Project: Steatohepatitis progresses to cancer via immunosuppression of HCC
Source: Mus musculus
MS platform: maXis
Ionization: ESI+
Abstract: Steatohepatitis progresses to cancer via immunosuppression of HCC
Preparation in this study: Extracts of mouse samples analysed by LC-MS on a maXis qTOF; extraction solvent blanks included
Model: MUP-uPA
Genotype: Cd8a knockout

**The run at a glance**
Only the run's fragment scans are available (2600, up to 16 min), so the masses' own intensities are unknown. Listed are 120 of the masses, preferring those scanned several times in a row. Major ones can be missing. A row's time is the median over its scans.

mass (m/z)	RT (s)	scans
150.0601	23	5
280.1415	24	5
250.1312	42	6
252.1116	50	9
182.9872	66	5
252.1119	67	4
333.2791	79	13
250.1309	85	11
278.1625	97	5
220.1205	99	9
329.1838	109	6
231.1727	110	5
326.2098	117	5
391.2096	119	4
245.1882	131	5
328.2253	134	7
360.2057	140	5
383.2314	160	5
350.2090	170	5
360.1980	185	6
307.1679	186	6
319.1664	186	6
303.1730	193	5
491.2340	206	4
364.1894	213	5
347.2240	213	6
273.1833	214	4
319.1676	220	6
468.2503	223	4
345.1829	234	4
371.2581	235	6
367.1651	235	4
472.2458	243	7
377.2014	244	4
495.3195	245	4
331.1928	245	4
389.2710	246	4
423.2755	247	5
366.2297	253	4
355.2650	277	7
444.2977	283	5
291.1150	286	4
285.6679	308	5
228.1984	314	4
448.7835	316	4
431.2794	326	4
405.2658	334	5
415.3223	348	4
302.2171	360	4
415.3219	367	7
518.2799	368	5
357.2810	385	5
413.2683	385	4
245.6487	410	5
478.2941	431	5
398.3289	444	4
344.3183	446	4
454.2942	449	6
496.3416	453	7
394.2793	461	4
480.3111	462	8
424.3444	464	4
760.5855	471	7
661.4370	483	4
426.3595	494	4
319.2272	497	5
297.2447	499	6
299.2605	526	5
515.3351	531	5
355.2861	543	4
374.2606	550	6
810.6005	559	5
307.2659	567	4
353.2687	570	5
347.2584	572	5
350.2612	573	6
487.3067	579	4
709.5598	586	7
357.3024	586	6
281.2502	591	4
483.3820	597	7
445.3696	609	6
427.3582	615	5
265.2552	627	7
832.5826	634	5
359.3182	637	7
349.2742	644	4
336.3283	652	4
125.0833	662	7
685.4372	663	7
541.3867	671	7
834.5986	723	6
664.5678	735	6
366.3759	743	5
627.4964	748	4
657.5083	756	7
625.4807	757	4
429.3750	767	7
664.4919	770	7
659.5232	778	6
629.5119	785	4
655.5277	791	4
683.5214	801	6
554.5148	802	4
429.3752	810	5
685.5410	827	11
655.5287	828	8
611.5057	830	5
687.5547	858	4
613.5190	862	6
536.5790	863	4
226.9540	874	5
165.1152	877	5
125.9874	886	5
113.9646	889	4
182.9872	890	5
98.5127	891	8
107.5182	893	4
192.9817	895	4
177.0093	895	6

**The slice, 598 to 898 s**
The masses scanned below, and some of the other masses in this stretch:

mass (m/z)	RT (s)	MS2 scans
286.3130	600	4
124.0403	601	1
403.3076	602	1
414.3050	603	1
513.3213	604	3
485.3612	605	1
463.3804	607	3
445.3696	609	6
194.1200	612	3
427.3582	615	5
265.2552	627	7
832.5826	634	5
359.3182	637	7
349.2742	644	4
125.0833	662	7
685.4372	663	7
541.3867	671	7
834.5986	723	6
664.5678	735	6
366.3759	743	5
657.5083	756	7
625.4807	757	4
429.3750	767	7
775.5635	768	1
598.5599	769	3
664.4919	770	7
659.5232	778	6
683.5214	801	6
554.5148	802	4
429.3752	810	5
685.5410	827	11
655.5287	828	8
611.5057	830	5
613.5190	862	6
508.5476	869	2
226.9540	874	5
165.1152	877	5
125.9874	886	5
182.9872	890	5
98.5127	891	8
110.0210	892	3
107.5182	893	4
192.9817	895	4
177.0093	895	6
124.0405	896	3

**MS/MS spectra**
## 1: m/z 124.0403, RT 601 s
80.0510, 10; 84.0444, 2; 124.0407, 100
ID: Ion C6H6NO2+, likely [M+H]+ of C6H5NO2; structure open. Estimated probability 0.82.
Candidates for C6H5NO2 [M+H]+, with the chance of each:
- nicotinic acid, O=C(O)c1cccnc1 0.15
- Isonicotinic acid, O=C(O)c1ccncc1 0.05
- other 0.80
Annotated peaks:
- 80.0510 = C5H6N+ loss of CO2
- 124.0407 = C6H6NO2+ precursor

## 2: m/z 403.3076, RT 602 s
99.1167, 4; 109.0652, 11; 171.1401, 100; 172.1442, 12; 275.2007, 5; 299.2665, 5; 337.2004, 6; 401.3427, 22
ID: [M+H]+ of C22H42O6; best candidate, uncertain: Triethylene glycol bis(2-ethylhexanoate), CCCCC(CC)C(=O)OCCOCCOCCOC(=O)C(CC)CCCC. Some main peaks are unassigned, so the spectrum may be mixed.

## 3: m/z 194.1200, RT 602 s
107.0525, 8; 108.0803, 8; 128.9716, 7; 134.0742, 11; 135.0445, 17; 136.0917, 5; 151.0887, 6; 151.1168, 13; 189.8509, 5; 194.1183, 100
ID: Ion formula C11H16NO2+; adduct and structure open. A better scan would help confirm this.

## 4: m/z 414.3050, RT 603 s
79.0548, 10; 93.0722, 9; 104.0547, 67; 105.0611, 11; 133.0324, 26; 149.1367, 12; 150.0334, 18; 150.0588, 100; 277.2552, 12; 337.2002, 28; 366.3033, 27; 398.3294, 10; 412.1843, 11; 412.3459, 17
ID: Probably FA 18:1 amide of methionine, C23H43NO3S, as [M+H]+.

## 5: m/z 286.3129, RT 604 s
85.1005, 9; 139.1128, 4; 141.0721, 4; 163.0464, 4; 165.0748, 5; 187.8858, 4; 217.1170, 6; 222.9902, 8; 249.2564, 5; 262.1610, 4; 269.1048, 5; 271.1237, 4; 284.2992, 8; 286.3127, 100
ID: Tentative composition C18H40NO+. A better scan would help confirm this.

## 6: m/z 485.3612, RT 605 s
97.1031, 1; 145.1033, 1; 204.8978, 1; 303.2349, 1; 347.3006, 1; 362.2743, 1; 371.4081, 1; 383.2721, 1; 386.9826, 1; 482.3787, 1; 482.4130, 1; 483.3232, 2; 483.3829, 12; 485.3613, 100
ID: Tentative composition C29H50NaO4+. This ion alone may not settle the call.

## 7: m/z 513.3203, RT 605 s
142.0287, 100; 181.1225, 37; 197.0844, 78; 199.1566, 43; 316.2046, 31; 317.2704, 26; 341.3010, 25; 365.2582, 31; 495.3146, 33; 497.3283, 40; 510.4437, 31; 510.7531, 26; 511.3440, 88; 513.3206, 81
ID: Tentative composition C29H46NaO6+. A better scan would help confirm this.

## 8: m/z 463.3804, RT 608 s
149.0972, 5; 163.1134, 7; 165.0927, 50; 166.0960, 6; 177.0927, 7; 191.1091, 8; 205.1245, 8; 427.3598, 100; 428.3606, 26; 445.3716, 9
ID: Ion formula C29H51O4+; adduct and structure open. Estimated probability 1.00.
Annotated peaks:
- 149.0972 = C10H13O+
- 163.1134 = C11H15O+
- 165.0927 = C10H13O2+
- 177.0927 = C11H13O2+
- 205.1245 = C13H17O2+
- 427.3598 = C29H47O2+ loss of 2 H2O
- 445.3716 = C29H49O3+ loss of H2O

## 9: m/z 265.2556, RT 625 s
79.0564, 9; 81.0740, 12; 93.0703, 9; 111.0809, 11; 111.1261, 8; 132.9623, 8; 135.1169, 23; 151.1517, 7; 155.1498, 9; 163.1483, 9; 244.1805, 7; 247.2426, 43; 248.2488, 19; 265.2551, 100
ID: Tentative composition C18H33O+. May be an in-source fragment. Estimated probability 0.76.
Annotated peaks:
- 93.0703 = C7H9+
- 111.0809 = C7H11O+
- 135.1169 = C10H15+
- 163.1483 = C12H19+
- 247.2426 = C18H31+ loss of H2O
- 265.2551 = C18H33O+ precursor

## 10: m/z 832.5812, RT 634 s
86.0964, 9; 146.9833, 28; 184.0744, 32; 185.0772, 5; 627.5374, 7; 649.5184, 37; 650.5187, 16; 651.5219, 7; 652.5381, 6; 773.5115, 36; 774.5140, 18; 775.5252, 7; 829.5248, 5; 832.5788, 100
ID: Tentative composition C46H84NNaO8P+. Estimated probability 0.61.
Annotated peaks:
- 86.0964 = C5H12N+
- 773.5115 = C43H75NaO8P+ loss of C3H9N
- 775.5252 = C43H77NaO8P+ loss of C3H7N
- 832.5788 = C46H84NNaO8P+ precursor

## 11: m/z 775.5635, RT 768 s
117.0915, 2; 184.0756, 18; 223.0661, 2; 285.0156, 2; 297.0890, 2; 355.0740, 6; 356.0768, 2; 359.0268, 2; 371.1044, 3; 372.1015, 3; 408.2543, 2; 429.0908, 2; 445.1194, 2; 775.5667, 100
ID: Tentative composition C41H80N2O9P+.
Annotated peaks:
- 117.0915 = C6H13O2+
- 184.0756 = C12H10NO+
- 775.5667 = C41H80N2O9P+ precursor

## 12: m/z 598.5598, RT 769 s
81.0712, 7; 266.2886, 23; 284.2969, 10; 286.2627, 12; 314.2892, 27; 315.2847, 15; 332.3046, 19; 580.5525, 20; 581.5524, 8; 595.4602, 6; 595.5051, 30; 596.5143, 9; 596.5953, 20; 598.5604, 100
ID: Low-mass fragments fit 81.0712 C6H9+. No formula scored well. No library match.

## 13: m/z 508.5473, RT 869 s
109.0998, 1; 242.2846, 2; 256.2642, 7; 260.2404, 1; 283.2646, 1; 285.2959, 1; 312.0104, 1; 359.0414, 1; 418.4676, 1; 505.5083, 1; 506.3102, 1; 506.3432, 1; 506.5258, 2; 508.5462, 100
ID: Tentative composition C34H70NO+.

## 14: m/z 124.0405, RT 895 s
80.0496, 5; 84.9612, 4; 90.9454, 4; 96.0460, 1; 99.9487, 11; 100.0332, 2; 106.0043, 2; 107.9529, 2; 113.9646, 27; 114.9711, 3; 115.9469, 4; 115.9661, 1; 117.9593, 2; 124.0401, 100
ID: Tentative composition C6H6NO2+.

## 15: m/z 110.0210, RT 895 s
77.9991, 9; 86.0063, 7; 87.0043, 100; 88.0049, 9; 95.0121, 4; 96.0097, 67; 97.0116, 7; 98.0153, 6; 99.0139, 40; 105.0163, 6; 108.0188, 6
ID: No formula scored well. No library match.

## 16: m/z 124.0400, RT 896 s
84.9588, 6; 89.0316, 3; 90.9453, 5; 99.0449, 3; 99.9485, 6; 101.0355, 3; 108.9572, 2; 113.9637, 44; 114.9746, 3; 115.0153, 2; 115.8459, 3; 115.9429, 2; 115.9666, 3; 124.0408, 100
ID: Likely inorganic or metal-containing ion. Estimated probability 0.80.

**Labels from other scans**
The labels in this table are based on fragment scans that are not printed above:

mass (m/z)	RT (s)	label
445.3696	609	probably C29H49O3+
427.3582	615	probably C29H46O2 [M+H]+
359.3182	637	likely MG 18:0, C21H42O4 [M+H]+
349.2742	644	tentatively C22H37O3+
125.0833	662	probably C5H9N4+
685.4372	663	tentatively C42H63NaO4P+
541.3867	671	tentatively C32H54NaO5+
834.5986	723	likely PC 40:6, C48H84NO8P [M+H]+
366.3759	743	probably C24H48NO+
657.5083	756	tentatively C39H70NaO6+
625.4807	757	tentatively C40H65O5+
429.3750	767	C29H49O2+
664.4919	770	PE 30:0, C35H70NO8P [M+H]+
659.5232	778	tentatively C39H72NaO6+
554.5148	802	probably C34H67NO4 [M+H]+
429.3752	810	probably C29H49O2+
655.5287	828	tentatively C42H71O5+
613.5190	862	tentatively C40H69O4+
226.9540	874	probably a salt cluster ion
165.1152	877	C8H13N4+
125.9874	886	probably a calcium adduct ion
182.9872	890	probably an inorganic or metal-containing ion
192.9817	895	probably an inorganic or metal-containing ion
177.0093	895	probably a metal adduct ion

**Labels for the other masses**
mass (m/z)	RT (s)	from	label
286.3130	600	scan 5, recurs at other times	tentatively C18H40NO+ (perhaps background, or a peak's tail)
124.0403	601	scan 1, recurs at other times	probably C6H5NO2 [M+H]+ (perhaps background, or a peak's tail)
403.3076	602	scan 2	tentatively Triethylene glycol bis(2-ethylhexanoate), C22H42O6 [M+H]+ (the spectrum may be mixed), usually a lab contaminant
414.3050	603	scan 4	likely FA 18:1 amide of methionine, C23H43NO3S [M+H]+
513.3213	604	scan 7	tentatively C29H46NaO6+
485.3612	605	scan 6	tentatively C29H50NaO4+
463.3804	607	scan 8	C29H51O4+
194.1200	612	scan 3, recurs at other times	probably C11H16NO2+ (perhaps background, or a peak's tail)
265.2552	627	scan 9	tentatively C18H33O+
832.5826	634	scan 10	tentatively C46H84NNaO8P+
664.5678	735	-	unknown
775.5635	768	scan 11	tentatively C41H80N2O9P+
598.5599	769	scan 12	unknown
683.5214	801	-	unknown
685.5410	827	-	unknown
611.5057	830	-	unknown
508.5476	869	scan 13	tentatively C34H70NO+
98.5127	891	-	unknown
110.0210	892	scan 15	unknown
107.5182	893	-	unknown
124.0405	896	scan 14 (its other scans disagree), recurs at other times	tentatively C6H6NO2+ (perhaps background, or a peak's tail)